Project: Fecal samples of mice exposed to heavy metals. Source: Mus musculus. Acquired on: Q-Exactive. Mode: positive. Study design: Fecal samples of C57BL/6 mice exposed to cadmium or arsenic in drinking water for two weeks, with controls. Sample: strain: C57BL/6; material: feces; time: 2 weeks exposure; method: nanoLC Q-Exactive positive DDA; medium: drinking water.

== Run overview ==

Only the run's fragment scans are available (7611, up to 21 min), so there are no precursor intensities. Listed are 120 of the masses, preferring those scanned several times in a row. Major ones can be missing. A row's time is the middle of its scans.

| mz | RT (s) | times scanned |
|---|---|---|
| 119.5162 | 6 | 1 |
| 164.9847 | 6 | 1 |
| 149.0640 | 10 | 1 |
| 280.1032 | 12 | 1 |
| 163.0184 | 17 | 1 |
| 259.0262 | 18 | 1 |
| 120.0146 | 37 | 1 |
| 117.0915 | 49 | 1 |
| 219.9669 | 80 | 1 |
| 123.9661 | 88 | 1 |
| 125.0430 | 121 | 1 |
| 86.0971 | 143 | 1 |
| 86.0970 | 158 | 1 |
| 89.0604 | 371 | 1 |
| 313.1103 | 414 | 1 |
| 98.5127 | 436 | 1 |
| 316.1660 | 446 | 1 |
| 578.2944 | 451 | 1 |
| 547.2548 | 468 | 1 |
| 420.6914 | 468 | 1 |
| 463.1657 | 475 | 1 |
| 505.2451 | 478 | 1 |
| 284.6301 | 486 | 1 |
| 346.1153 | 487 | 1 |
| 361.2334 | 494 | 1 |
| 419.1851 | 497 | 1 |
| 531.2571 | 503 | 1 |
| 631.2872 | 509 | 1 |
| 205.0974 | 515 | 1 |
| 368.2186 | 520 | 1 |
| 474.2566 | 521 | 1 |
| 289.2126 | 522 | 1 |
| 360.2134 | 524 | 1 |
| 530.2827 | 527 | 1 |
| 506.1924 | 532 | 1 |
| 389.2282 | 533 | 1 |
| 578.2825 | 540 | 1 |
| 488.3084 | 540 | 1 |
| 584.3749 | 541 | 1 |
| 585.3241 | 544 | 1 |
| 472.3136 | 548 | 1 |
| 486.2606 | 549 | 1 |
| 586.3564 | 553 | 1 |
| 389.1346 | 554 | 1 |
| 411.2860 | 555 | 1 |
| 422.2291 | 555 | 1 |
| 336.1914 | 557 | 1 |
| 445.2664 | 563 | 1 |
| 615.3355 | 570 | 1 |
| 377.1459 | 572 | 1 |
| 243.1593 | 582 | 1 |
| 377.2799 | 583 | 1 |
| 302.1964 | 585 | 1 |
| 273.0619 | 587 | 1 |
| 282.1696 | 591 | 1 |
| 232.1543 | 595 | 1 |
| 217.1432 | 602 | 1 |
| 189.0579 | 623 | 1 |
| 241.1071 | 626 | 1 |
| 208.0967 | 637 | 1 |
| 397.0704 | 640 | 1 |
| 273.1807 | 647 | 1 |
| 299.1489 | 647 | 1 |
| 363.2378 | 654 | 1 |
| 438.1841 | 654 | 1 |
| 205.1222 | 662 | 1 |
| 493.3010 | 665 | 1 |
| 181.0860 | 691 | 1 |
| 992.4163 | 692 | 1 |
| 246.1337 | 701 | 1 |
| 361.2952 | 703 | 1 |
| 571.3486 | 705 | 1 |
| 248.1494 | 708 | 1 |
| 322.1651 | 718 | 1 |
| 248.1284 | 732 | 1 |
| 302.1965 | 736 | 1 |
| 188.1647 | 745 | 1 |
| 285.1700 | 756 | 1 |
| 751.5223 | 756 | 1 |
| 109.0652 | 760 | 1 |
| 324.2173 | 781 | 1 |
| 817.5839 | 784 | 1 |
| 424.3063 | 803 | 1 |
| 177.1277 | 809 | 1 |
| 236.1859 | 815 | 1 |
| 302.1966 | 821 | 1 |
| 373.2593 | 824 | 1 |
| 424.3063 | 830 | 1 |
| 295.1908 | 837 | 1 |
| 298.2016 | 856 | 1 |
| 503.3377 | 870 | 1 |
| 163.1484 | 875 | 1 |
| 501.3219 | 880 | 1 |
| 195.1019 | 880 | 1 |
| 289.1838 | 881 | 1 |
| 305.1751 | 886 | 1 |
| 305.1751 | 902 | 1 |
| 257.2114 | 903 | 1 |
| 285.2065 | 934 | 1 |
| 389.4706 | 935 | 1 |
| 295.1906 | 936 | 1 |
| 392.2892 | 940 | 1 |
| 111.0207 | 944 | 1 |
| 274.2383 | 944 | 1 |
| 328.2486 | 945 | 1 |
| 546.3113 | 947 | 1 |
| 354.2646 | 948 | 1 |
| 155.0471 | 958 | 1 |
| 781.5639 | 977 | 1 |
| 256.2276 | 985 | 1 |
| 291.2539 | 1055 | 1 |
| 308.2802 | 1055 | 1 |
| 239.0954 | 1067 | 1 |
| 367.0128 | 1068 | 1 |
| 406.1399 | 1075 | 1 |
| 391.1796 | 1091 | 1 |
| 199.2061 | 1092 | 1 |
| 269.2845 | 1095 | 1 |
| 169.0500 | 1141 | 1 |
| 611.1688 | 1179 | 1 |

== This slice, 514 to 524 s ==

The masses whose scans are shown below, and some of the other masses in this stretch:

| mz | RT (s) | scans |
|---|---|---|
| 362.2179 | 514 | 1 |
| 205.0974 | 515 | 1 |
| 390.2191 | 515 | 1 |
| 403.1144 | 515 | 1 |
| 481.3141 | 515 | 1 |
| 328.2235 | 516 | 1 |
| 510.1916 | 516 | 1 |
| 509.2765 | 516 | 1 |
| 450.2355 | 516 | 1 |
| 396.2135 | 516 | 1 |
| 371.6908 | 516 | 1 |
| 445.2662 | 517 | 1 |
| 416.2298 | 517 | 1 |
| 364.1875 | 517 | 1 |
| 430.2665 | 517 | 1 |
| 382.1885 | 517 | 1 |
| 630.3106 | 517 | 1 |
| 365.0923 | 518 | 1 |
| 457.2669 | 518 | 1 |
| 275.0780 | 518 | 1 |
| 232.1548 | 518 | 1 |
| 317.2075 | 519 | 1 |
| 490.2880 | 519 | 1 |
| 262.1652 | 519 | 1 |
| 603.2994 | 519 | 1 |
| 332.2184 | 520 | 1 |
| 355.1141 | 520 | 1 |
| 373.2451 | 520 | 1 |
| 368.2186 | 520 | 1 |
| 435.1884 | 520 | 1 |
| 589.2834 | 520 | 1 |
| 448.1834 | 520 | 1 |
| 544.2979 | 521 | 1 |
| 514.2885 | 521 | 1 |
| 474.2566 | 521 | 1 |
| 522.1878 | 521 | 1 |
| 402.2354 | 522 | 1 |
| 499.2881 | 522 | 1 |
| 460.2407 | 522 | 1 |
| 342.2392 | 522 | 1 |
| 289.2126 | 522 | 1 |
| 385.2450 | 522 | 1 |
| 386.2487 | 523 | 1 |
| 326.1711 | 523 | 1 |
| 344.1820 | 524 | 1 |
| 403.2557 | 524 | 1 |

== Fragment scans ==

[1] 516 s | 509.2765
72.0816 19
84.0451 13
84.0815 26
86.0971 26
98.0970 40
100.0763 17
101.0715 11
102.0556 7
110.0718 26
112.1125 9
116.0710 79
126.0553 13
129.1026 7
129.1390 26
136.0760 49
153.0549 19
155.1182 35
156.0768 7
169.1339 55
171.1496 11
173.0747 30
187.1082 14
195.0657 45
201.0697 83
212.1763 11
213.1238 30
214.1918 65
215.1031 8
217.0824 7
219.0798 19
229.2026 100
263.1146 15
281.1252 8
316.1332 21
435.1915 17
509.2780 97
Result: Likely formula C28H36N4O5 ([M+H]+, ion C28H37N4O5+). A better scan would help confirm this. (p = 0.89).
Peak assignments:
- m/z 509.2780 C28H37N4O5+ precursor
- m/z 435.1915 C25H27N2O5+ loss of C3H10N2
- m/z 281.1252 C12H17N4O4+
- m/z 263.1146 C12H15N4O3+
- m/z 229.2026 C11H25N4O+
- m/z 219.0798 C14H9N3+•
- m/z 217.0824 C8H13N2O5+
- m/z 215.1031 C9H15N2O4+
- m/z 214.1918 C11H24N3O+
- m/z 213.1238 C10H17N2O3+
- m/z 212.1763 C11H22N3O+
- m/z 195.0657 C10H11O4+
- m/z 187.1082 C8H15N2O3+
- m/z 171.1496 C9H19N2O+
- m/z 169.1339 C9H17N2O+
- m/z 156.0768 C6H10N3O2+
- m/z 155.1182 C8H15N2O+
- m/z 153.0549 C8H9O3+
- m/z 136.0760 C8H10NO+
- m/z 129.1390 C7H17N2+
- m/z 129.1026 C6H13N2O+
- m/z 126.0553 C6H8NO2+
- m/z 116.0710 C5H10NO2+
- m/z 112.1125 C7H14N+
- m/z 110.0718 C5H8N3+
- m/z 102.0556 C4H8NO2+
- m/z 101.0715 C4H9N2O+
- m/z 100.0763 C5H10NO+
- m/z 98.0970 C6H12N+
- m/z 86.0971 C5H12N+
- m/z 84.0815 C5H10N+
- m/z 84.0451 C4H6NO+
- m/z 72.0816 C4H10N+

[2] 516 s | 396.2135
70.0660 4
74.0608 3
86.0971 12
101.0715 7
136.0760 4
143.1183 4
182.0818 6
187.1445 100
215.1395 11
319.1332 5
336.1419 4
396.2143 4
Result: Likely formula C19H29N3O6 ([M+H]+, ion C19H30N3O6+). (p = 0.99). Class: Polypeptides.
Peak assignments:
- m/z 396.2143 C19H30N3O6+ precursor
- m/z 215.1395 C10H19N2O3+ loss of C9H11NO3
- m/z 187.1445 C9H19N2O2+
- m/z 182.0818 C9H12NO3+
- m/z 136.0760 C8H10NO+
- m/z 101.0715 C4H9N2O+
- m/z 86.0971 C5H12N+
- m/z 70.0660 C4H8N+
Candidates for C19H29N3O6 [M+H]+, with the chance of each:
- Thr-Leu-Tyr, CC(C)CC(NC(=O)C(N)C(C)O)C(=O)NC(Cc1ccc(O)cc1)C(=O)O, p=0.27
- Thr-Ile-Tyr, CCC(C)C(NC(=O)C(N)C(C)O)C(=O)NC(Cc1ccc(O)cc1)C(=O)O, p=0.11
- not listed, p=0.62

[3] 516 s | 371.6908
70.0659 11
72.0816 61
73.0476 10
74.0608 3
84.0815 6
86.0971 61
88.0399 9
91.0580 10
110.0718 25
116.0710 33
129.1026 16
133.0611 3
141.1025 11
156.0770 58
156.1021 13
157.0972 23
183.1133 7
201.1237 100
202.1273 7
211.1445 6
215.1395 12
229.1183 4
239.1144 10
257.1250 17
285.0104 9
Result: Likely siloxane background ion. A better scan would help confirm this. (p = 0.91)

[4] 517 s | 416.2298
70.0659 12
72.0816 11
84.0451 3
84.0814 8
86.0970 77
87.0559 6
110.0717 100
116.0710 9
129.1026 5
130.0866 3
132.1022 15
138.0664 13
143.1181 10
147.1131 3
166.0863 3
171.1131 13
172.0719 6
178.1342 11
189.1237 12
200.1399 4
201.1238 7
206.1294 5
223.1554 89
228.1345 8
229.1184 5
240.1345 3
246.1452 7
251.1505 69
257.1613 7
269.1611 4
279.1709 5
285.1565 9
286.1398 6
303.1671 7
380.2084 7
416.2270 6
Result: [M+H]+ of C21H29N5O4; a weak lead is CCC(C)C(NC(=O)C(N)Cc1cnc[nH]1)C(=O)NC(Cc1ccccc1)C(=O)O or something close to it. (p = 0.52). Class: Polypeptides.
Peak assignments:
- m/z 416.2270 C21H30N5O4+ precursor
- m/z 380.2084 C21H26N5O2+ loss of 2 H2O
- m/z 285.1565 C12H21N4O4+ loss of C9H9N
- m/z 279.1709 C15H23N2O3+ loss of C6H7N3O
- m/z 257.1613 C11H21N4O3+ loss of C10H9NO
- m/z 251.1505 C12H19N4O2+ loss of C9H11NO2
- m/z 246.1452 C10H20N3O4+ loss of C11H10N2
- m/z 228.1345 C10H18N3O3+ loss of C11H12N2O
- m/z 223.1554 C11H19N4O+ loss of C10H11NO3
- m/z 206.1294 C11H16N3O+
- m/z 201.1238 C9H17N2O3+
- m/z 189.1237 C8H17N2O3+
- m/z 178.1342 C10H16N3+
- m/z 172.0719 C6H10N3O3+
- m/z 171.1131 C8H15N2O2+
- m/z 143.1181 C7H15N2O+
- m/z 138.0664 C6H8N3O+
- m/z 132.1022 C6H14NO2+
- m/z 129.1026 C6H13N2O+
- m/z 116.0710 C5H10NO2+
- m/z 110.0717 C5H8N3+
- m/z 87.0559 C3H7N2O+
- m/z 86.0970 C5H12N+
- m/z 84.0814 C5H10N+
- m/z 72.0816 C4H10N+
- m/z 70.0659 C4H8N+
Candidates for C21H29N5O4 [M+H]+, with the chance of each:
- CCC(C)C(NC(=O)C(N)Cc1cnc[nH]1)C(=O)NC(Cc1ccccc1)C(=O)O, p=0.30
- CC(C)CC(NC(=O)C(N)Cc1cnc[nH]1)C(=O)NC(Cc1ccccc1)C(=O)O, p=0.06
- not listed, p=0.64

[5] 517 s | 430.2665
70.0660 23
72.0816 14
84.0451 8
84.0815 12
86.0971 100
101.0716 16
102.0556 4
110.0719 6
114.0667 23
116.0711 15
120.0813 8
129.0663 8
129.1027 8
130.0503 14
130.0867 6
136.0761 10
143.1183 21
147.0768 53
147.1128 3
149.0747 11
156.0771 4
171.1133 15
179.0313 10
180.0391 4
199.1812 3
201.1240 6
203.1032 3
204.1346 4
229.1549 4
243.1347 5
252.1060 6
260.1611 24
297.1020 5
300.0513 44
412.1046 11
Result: Likely formula C19H35N5O6 ([M+H]+, ion C19H36N5O6+). (p = 0.96).
Peak assignments:
- m/z 260.1611 C11H22N3O4+ loss of C8H14N2O2
- m/z 243.1347 C11H19N2O4+ loss of C8H17N3O2
- m/z 229.1549 C11H21N2O3+
- m/z 201.1240 C9H17N2O3+
- m/z 179.0313 C4H7N2O6+
- m/z 171.1133 C8H15N2O2+
- m/z 156.0771 C6H10N3O2+
- m/z 147.0768 C5H11N2O3+
- m/z 143.1183 C7H15N2O+
- m/z 136.0761 C8H10NO+
- m/z 130.0867 C6H12NO2+
- m/z 130.0503 C5H8NO3+
- m/z 129.1027 C6H13N2O+
- m/z 129.0663 C5H9N2O2+
- m/z 120.0813 C8H10N+
- m/z 116.0711 C5H10NO2+
- m/z 114.0667 C4H8N3O+
- m/z 110.0719 C5H8N3+
- m/z 102.0556 C4H8NO2+
- m/z 101.0716 C4H9N2O+
- m/z 86.0971 C5H12N+
- m/z 84.0815 C5H10N+
- m/z 84.0451 C4H6NO+
- m/z 72.0816 C4H10N+
- m/z 70.0660 C4H8N+

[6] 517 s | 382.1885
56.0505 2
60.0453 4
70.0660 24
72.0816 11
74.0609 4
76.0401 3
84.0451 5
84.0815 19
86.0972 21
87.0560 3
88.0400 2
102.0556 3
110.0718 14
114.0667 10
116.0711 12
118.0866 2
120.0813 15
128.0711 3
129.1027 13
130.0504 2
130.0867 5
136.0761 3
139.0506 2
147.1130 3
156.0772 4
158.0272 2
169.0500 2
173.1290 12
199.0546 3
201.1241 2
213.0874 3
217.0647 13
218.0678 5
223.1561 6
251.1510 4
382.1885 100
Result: By mass alone: 156.0772 C6H10N3O2+, 147.1130 C6H15N2O2+, 139.0506 C6H7N2O2+, 130.0504 C5H8NO3+, 120.0813 C8H10N+, 118.0866 C5H12NO2+, 116.0711 C5H10NO2+, 114.0667 C4H8N3O+, 110.0718 C5H8N3+, 102.0556 C4H8NO2+, 88.0400 C3H6NO2+, 87.0560 C3H7N2O+, 86.0972 C5H12N+, 84.0815 C5H10N+, 84.0451 C4H6NO+, 76.0401 C2H6NO2+, 74.0609 C3H8NO+, 72.0816 C4H10N+, 70.0660 C4H8N+, 60.0453 C2H6NO+, 56.0505 C3H6N+. Candidate ion formulas, none certain: C20H24N5O3+, score 0.18. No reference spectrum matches.

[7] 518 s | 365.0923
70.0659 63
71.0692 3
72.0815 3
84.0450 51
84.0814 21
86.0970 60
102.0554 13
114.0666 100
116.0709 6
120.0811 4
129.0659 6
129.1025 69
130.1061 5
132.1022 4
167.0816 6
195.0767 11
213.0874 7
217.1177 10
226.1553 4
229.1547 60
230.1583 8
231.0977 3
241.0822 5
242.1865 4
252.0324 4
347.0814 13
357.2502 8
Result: Candidate ion formulas, none certain: C15H17N4O5S+, score 0.53. If right, neutral C15H16N4O5S, [M+H]+. If C15H17N4O5S+: peaks explained: 347.0814 C15H15N4O4S+, 241.0822 C10H13N2O5+, 213.0874 C9H13N2O4+, 195.0767 C9H11N2O3+, 167.0816 C8H11N2O2+, 129.0659 C5H9N2O2+, 120.0811 C8H10N+, 114.0666 C4H8N3O+, 102.0554 C4H8NO2+, 86.0970 C5H12N+, 84.0814 C5H10N+, 84.0450 C4H6NO+, 70.0659 C4H8N+. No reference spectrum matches.

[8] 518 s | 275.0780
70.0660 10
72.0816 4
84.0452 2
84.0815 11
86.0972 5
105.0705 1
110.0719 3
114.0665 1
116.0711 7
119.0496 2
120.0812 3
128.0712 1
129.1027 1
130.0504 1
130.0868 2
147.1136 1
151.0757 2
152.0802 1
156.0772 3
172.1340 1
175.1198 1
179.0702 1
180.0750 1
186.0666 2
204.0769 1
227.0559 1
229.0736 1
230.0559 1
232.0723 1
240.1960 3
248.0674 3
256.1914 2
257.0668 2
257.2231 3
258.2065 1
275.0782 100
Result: Best formula C12H10N4O4 as [M+H]+; not identified further.
Peak assignments:
- m/z 275.0782 C12H11N4O4+ precursor
- m/z 257.0668 C12H9N4O3+ loss of H2O
- m/z 248.0674 C11H10N3O4+ loss of HCN
- m/z 232.0723 C11H10N3O3+ loss of HNCO
- m/z 229.0736 C11H9N4O2+ loss of CH2O2
- m/z 204.0769 C10H10N3O2+ loss of C2HNO2
- m/z 186.0666 C10H8N3O+ loss of C2H3NO3
- m/z 151.0757 C9H11O2+ loss of C3N4O2
- m/z 119.0496 C8H7O+ loss of C4H4N4O3
- m/z 105.0705 C8H9+ loss of C4H2N4O4
- m/z 84.0452 C4H6NO+ loss of C8H5N3O3

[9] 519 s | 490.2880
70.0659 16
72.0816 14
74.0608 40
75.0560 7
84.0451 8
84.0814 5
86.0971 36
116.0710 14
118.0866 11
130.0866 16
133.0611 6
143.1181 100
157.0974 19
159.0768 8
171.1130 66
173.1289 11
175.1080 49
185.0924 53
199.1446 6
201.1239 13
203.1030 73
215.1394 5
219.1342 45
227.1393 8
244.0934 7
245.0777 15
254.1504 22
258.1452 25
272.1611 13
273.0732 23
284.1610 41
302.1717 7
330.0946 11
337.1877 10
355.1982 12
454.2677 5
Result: Likely formula C21H39N5O8 ([M+H]+, ion C21H40N5O8+). (p = 0.99). Class: Carboxylic acids and derivatives.
Peak assignments:
- m/z 454.2677 C21H36N5O6+ loss of 2 H2O
- m/z 355.1982 C16H27N4O5+ loss of C5H13NO3
- m/z 337.1877 C15H29O8+ loss of C6H11N5
- m/z 302.1717 C13H24N3O5+ loss of C8H16N2O3
- m/z 284.1610 C13H22N3O4+
- m/z 273.0732 C10H13N2O7+
- m/z 272.1611 C12H22N3O4+
- m/z 258.1452 C11H20N3O4+
- m/z 254.1504 C12H20N3O3+
- m/z 245.0777 C9H13N2O6+
- m/z 244.0934 C9H14N3O5+
- m/z 227.1393 C11H19N2O3+
- m/z 219.1342 C9H19N2O4+
- m/z 215.1394 C10H19N2O3+
- m/z 203.1030 C8H15N2O4+
- m/z 201.1239 C9H17N2O3+
- m/z 199.1446 C10H19N2O2+
- m/z 185.0924 C8H13N2O3+
- m/z 175.1080 C7H15N2O3+
- m/z 173.1289 C8H17N2O2+
- m/z 171.1130 C8H15N2O2+
- m/z 159.0768 C6H11N2O3+
- m/z 157.0974 C7H13N2O2+
- m/z 143.1181 C7H15N2O+
- m/z 133.0611 C4H9N2O3+
- m/z 130.0866 C6H12NO2+
- m/z 118.0866 C5H12NO2+
- m/z 116.0710 C5H10NO2+
- m/z 86.0971 C5H12N+
- m/z 84.0814 C5H10N+
- m/z 84.0451 C4H6NO+
- m/z 75.0560 C2H7N2O+
- m/z 74.0608 C3H8NO+
- m/z 72.0816 C4H10N+
- m/z 70.0659 C4H8N+

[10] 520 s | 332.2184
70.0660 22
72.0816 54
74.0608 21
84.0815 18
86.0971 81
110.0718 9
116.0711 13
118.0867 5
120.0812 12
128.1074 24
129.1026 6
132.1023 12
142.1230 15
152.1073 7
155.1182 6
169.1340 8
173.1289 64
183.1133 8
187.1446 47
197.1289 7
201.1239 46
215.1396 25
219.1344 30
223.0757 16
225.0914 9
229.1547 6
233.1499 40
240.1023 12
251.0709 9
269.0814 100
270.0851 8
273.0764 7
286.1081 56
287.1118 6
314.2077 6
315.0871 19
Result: Composition C15H30N3O5+; not identified further. A better scan would help confirm this. (p = 0.98).
Peak assignments:
- m/z 314.2077 C15H28N3O4+ loss of H2O
- m/z 233.1499 C10H21N2O4+ loss of C5H9NO
- m/z 229.1547 C11H21N2O3+ loss of C4H9NO2
- m/z 219.1344 C9H19N2O4+ loss of C6H11NO
- m/z 215.1396 C10H19N2O3+ loss of C5H11NO2
- m/z 201.1239 C9H17N2O3+ loss of C6H13NO2
- m/z 197.1289 C10H17N2O2+ loss of C5H13NO3
- m/z 187.1446 C9H19N2O2+ loss of C6H11NO3
- m/z 183.1133 C9H15N2O2+ loss of C6H15NO3
- m/z 173.1289 C8H17N2O2+ loss of C7H13NO3
- m/z 169.1340 C9H17N2O+ loss of C6H13NO4
- m/z 155.1182 C8H15N2O+ loss of C7H15NO4
- m/z 152.1073 C9H14NO+ loss of C6H16N2O4
- m/z 142.1230 C8H16NO+ loss of C7H14N2O4
- m/z 132.1023 C6H14NO2+
- m/z 129.1026 C6H13N2O+
- m/z 128.1074 C7H14NO+
- m/z 120.0812 C8H10N+
- m/z 118.0867 C5H12NO2+
- m/z 116.0711 C5H10NO2+
- m/z 110.0718 C5H8N3+
- m/z 86.0971 C5H12N+
- m/z 84.0815 C5H10N+
- m/z 74.0608 C3H8NO+
- m/z 72.0816 C4H10N+
- m/z 70.0660 C4H8N+

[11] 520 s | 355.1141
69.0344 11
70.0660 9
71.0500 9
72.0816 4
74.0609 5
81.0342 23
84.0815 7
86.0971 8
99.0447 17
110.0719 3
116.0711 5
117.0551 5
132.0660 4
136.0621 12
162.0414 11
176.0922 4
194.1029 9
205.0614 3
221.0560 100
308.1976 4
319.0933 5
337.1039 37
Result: Likely formula C15H18N2O8 ([M+H]+, ion C15H19N2O8+). (p = 0.93).
Peak assignments:
- m/z 337.1039 C15H17N2O7+ loss of H2O
- m/z 319.0933 C15H15N2O6+ loss of 2 H2O
- m/z 221.0560 C10H9N2O4+ loss of C5H10O4
- m/z 162.0414 C5H8NO5+ loss of C10H11NO3
- m/z 132.0660 C5H10NO3+
- m/z 117.0551 C5H9O3+
- m/z 116.0711 C5H10NO2+
- m/z 99.0447 C5H7O2+
- m/z 86.0971 C5H12N+
- m/z 84.0815 C5H10N+
- m/z 81.0342 C5H5O+
- m/z 74.0609 C3H8NO+
- m/z 71.0500 C4H7O+
- m/z 70.0660 C4H8N+
- m/z 69.0344 C4H5O+

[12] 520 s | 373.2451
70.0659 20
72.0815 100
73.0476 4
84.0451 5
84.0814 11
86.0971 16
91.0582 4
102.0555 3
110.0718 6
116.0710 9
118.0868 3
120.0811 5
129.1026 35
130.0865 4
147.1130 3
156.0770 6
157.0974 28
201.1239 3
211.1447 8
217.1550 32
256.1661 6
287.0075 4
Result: Likely formula C17H32N4O5 ([M+H]+, ion C17H33N4O5+). (p = 0.96).
Peak assignments:
- m/z 256.1661 C12H22N3O3+ loss of C5H11NO2
- m/z 217.1550 C10H21N2O3+ loss of C7H12N2O2
- m/z 211.1447 C11H19N2O2+ loss of C6H14N2O3
- m/z 157.0974 C7H13N2O2+
- m/z 156.0770 C6H10N3O2+
- m/z 130.0865 C6H12NO2+
- m/z 129.1026 C6H13N2O+
- m/z 120.0811 C8H10N+
- m/z 116.0710 C5H10NO2+
- m/z 110.0718 C5H8N3+
- m/z 86.0971 C5H12N+
- m/z 84.0814 C5H10N+
- m/z 84.0451 C4H6NO+
- m/z 72.0815 C4H10N+
- m/z 70.0659 C4H8N+

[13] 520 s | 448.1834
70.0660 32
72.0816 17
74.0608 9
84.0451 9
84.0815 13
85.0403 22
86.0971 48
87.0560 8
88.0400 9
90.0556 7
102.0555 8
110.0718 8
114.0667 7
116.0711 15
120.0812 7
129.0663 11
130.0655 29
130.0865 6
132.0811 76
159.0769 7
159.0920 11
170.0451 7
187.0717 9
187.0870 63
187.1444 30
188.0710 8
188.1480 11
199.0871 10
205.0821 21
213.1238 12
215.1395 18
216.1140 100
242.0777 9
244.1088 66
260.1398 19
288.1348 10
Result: By mass alone: 159.0920 C10H11N2+, 159.0769 C6H11N2O3+, 132.0811 C9H10N+, 130.0655 C9H8N+, 129.0663 C5H9N2O2+, 120.0812 C8H10N+, 116.0711 C5H10NO2+, 114.0667 C4H8N3O+, 110.0718 C5H8N3+, 102.0555 C4H8NO2+, 90.0556 C3H8NO2+, 88.0400 C3H6NO2+, 87.0560 C3H7N2O+, 86.0971 C5H12N+, 85.0403 C3H5N2O+, 84.0815 C5H10N+, 84.0451 C4H6NO+, 74.0608 C3H8NO+, 72.0816 C4H10N+, 70.0660 C4H8N+. Candidate ion formulas, none certain: C20H26N5O7+, score 0.24. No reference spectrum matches.

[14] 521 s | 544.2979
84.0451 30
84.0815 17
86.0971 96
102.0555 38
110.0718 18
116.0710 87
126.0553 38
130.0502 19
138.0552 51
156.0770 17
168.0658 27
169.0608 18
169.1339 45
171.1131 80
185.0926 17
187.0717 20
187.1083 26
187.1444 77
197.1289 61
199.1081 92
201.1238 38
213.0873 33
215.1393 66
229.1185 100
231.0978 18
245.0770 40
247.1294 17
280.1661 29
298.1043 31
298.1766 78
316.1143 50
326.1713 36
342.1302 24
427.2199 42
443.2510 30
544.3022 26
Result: Likely formula C24H41N5O9 ([M+H]+, ion C24H42N5O9+). (p = 0.98). Class: Polypeptides.
Peak assignments:
- m/z 544.3022 C24H42N5O9+ precursor
- m/z 443.2510 C20H35N4O7+ loss of C4H7NO2
- m/z 427.2199 C19H31N4O7+ loss of C5H11NO2
- m/z 342.1302 C14H20N3O7+
- m/z 326.1713 C15H24N3O5+
- m/z 316.1143 C12H18N3O7+
- m/z 298.1766 C14H24N3O4+
- m/z 298.1043 C12H16N3O6+
- m/z 280.1661 C14H22N3O3+
- m/z 247.1294 C10H19N2O5+
- m/z 231.0978 C9H15N2O5+
- m/z 229.1185 C10H17N2O4+
- m/z 215.1393 C10H19N2O3+
- m/z 213.0873 C9H13N2O4+
- m/z 201.1238 C9H17N2O3+
- m/z 199.1081 C9H15N2O3+
- m/z 197.1289 C10H17N2O2+
- m/z 187.1444 C9H19N2O2+
- m/z 187.1083 C8H15N2O3+
- m/z 187.0717 C7H11N2O4+
- m/z 185.0926 C8H13N2O3+
- m/z 171.1131 C8H15N2O2+
- m/z 169.1339 C9H17N2O+
- m/z 169.0608 C7H9N2O3+
- m/z 168.0658 C8H10NO3+
- m/z 156.0770 C6H10N3O2+
- m/z 138.0552 C7H8NO2+
- m/z 130.0502 C5H8NO3+
- m/z 126.0553 C6H8NO2+
- m/z 116.0710 C5H10NO2+
- m/z 110.0718 C5H8N3+
- m/z 102.0555 C4H8NO2+
- m/z 86.0971 C5H12N+
- m/z 84.0815 C5H10N+
- m/z 84.0451 C4H6NO+

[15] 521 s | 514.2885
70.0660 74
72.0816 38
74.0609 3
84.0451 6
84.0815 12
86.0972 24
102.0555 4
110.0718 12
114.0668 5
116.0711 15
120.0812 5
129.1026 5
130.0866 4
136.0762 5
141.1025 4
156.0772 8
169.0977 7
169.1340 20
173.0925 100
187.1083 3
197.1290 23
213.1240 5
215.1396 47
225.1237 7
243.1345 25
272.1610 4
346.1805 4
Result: By mass alone: 173.0925 C7H13N2O3+, 156.0772 C6H10N3O2+, 120.0812 C8H10N+, 116.0711 C5H10NO2+, 114.0668 C4H8N3O+, 110.0718 C5H8N3+, 86.0972 C5H12N+, 84.0815 C5H10N+, 84.0451 C4H6NO+, 72.0816 C4H10N+, 70.0660 C4H8N+. Candidate ion formulas, none certain: C23H40N5O8+, score 0.08. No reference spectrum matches.

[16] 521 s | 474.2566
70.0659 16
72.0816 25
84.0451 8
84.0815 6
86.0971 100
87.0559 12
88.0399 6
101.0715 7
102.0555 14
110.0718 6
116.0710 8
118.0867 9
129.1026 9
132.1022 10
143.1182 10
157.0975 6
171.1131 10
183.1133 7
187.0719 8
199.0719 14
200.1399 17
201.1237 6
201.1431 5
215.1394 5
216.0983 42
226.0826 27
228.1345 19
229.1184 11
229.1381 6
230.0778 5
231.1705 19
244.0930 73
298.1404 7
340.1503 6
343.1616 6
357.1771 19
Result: Likely formula C20H35N5O8 ([M+H]+, ion C20H36N5O8+). A better scan would help confirm this. (p = 0.87).
Peak assignments:
- m/z 357.1771 C15H25N4O6+ loss of C5H11NO2
- m/z 343.1616 C14H23N4O6+ loss of C6H13NO2
- m/z 340.1503 C15H22N3O6+ loss of C5H14N2O2
- m/z 298.1404 C13H20N3O5+ loss of C7H16N2O3
- m/z 244.0930 C9H14N3O5+
- m/z 231.1705 C11H23N2O3+
- m/z 230.0778 C8H12N3O5+
- m/z 229.1184 C10H17N2O4+
- m/z 228.1345 C10H18N3O3+
- m/z 226.0826 C9H12N3O4+
- m/z 216.0983 C8H14N3O4+
- m/z 215.1394 C10H19N2O3+
- m/z 201.1237 C9H17N2O3+
- m/z 200.1399 C9H18N3O2+
- m/z 199.0719 C8H11N2O4+
- m/z 187.0719 C7H11N2O4+
- m/z 183.1133 C9H15N2O2+
- m/z 171.1131 C8H15N2O2+
- m/z 157.0975 C7H13N2O2+
- m/z 143.1182 C7H15N2O+
- m/z 132.1022 C6H14NO2+
- m/z 129.1026 C6H13N2O+
- m/z 118.0867 C5H12NO2+
- m/z 116.0710 C5H10NO2+
- m/z 110.0718 C5H8N3+
- m/z 102.0555 C4H8NO2+
- m/z 101.0715 C4H9N2O+
- m/z 88.0399 C3H6NO2+
- m/z 87.0559 C3H7N2O+
- m/z 86.0971 C5H12N+
- m/z 84.0815 C5H10N+
- m/z 84.0451 C4H6NO+
- m/z 72.0816 C4H10N+
- m/z 70.0659 C4H8N+

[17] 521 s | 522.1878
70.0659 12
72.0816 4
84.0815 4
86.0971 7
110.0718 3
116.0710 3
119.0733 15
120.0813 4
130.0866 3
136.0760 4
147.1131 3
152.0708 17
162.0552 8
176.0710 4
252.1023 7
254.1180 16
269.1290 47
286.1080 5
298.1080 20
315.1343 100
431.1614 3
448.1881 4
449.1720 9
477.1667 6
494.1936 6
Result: By mass alone: 86.0971 C5H12N+, 70.0659 C4H8N+. No confident formula. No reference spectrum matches.

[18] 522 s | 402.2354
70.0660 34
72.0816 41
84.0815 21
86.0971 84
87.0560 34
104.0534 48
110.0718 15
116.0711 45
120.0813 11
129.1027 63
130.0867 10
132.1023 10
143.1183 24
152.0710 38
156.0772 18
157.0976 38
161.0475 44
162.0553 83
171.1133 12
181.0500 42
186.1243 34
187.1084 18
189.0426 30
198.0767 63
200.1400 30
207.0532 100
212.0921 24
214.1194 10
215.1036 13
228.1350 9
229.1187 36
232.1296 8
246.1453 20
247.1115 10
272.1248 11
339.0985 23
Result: Ion formula probably C17H32N5O6+. (p = 0.59).
Peak assignments:
- m/z 272.1248 C11H18N3O5+ loss of C6H14N2O
- m/z 246.1453 C10H20N3O4+ loss of C7H12N2O2
- m/z 232.1296 C9H18N3O4+ loss of C8H14N2O2
- m/z 229.1187 C10H17N2O4+ loss of C7H15N3O2
- m/z 228.1350 C10H18N3O3+ loss of C7H14N2O3
- m/z 215.1036 C9H15N2O4+ loss of C8H17N3O2
- m/z 214.1194 C9H16N3O3+ loss of C8H16N2O3
- m/z 212.0921 C10H14NO4+ loss of C7H18N4O2
- m/z 207.0532 C8H7N4O3+
- m/z 200.1400 C9H18N3O2+
- m/z 198.0767 C9H12NO4+
- m/z 187.1084 C8H15N2O3+
- m/z 186.1243 C8H16N3O2+
- m/z 181.0500 C9H9O4+
- m/z 171.1133 C8H15N2O2+
- m/z 162.0553 C9H8NO2+
- m/z 157.0976 C7H13N2O2+
- m/z 156.0772 C6H10N3O2+
- m/z 152.0710 C8H10NO2+
- m/z 143.1183 C7H15N2O+
- m/z 132.1023 C6H14NO2+
- m/z 130.0867 C6H12NO2+
- m/z 129.1027 C6H13N2O+
- m/z 120.0813 C8H10N+
- m/z 116.0711 C5H10NO2+
- m/z 110.0718 C5H8N3+
- m/z 87.0560 C3H7N2O+
- m/z 86.0971 C5H12N+
- m/z 84.0815 C5H10N+
- m/z 72.0816 C4H10N+
- m/z 70.0660 C4H8N+

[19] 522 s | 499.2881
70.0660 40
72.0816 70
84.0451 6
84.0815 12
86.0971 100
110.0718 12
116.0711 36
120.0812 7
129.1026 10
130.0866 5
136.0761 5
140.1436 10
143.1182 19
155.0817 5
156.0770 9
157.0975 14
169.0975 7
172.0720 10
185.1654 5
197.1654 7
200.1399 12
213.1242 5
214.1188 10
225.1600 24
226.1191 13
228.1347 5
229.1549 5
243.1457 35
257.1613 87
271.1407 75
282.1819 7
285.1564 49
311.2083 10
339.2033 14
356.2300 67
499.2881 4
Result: Likely formula C22H38N6O7 ([M+H]+, ion C22H39N6O7+). (p = 0.99).
Peak assignments:
- m/z 499.2881 C22H39N6O7+ precursor
- m/z 356.2300 C16H30N5O4+ loss of C6H9NO3
- m/z 339.2033 C16H27N4O4+ loss of C6H12N2O3
- m/z 285.1564 C12H21N4O4+
- m/z 282.1819 C14H24N3O3+
- m/z 271.1407 C11H19N4O4+
- m/z 257.1613 C11H21N4O3+
- m/z 243.1457 C10H19N4O3+
- m/z 229.1549 C11H21N2O3+
- m/z 228.1347 C10H18N3O3+
- m/z 226.1191 C10H16N3O3+
- m/z 225.1600 C12H21N2O2+
- m/z 214.1188 C9H16N3O3+
- m/z 213.1242 C10H17N2O3+
- m/z 200.1399 C9H18N3O2+
- m/z 197.1654 C11H21N2O+
- m/z 185.1654 C10H21N2O+
- m/z 172.0720 C6H10N3O3+
- m/z 169.0975 C8H13N2O2+
- m/z 157.0975 C7H13N2O2+
- m/z 156.0770 C6H10N3O2+
- m/z 155.0817 C7H11N2O2+
- m/z 143.1182 C7H15N2O+
- m/z 140.1436 C9H18N+
- m/z 136.0761 C8H10NO+
- m/z 130.0866 C6H12NO2+
- m/z 129.1026 C6H13N2O+
- m/z 120.0812 C8H10N+
- m/z 116.0711 C5H10NO2+
- m/z 110.0718 C5H8N3+
- m/z 86.0971 C5H12N+
- m/z 84.0815 C5H10N+
- m/z 84.0451 C4H6NO+
- m/z 72.0816 C4H10N+
- m/z 70.0660 C4H8N+

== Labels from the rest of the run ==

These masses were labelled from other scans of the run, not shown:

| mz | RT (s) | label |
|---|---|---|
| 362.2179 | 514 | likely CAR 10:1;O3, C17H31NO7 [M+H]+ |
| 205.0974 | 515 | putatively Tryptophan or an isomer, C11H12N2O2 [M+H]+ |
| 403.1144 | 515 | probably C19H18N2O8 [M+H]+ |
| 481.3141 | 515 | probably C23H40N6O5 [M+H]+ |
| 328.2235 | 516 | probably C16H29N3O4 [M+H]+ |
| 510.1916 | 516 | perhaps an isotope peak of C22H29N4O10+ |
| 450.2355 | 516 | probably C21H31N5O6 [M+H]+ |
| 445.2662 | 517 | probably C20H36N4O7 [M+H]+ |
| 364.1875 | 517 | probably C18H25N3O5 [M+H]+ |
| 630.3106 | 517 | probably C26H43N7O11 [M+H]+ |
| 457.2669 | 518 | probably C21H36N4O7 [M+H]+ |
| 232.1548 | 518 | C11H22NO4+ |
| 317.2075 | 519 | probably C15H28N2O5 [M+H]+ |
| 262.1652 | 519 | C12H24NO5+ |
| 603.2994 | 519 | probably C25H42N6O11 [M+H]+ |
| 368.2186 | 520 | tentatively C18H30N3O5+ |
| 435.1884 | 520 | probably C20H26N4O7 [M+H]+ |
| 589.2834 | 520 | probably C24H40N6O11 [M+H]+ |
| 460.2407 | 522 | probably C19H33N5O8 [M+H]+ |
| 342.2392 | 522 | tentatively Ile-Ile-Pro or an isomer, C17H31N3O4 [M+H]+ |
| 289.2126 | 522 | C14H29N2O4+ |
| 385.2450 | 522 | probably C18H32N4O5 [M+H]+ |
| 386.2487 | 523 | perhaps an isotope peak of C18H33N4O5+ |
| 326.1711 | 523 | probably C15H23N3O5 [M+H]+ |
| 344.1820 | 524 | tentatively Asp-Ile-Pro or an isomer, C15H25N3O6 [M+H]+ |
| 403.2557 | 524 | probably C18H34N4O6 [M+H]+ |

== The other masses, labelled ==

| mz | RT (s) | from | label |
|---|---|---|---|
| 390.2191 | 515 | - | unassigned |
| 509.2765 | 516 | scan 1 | probably C28H36N4O5 [M+H]+ |
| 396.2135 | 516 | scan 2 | probably C19H29N3O6 [M+H]+ |
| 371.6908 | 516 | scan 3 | probably a siloxane background ion |
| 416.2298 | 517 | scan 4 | tentatively CCC(C)C(NC(=O)C(N)Cc1cnc[nH]1)C(=O)NC(Cc1ccccc1)C(=O)O or an isomer, C21H29N5O4 [M+H]+ |
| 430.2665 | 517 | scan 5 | probably C19H35N5O6 [M+H]+ |
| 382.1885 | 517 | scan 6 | unassigned |
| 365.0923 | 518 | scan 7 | unassigned |
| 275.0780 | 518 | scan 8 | probably C12H10N4O4 [M+H]+ |
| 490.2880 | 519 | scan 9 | probably C21H39N5O8 [M+H]+ |
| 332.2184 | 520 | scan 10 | probably C15H30N3O5+ |
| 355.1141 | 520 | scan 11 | probably C15H18N2O8 [M+H]+ |
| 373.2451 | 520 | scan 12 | probably C17H32N4O5 [M+H]+ |
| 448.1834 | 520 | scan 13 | unassigned |
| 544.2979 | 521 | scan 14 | probably C24H41N5O9 [M+H]+ |
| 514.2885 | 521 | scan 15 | unassigned |
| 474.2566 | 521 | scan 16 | probably C20H35N5O8 [M+H]+ |
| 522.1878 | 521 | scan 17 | unassigned |
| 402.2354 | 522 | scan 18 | tentatively C17H32N5O6+ |
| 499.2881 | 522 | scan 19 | probably C22H38N6O7 [M+H]+ |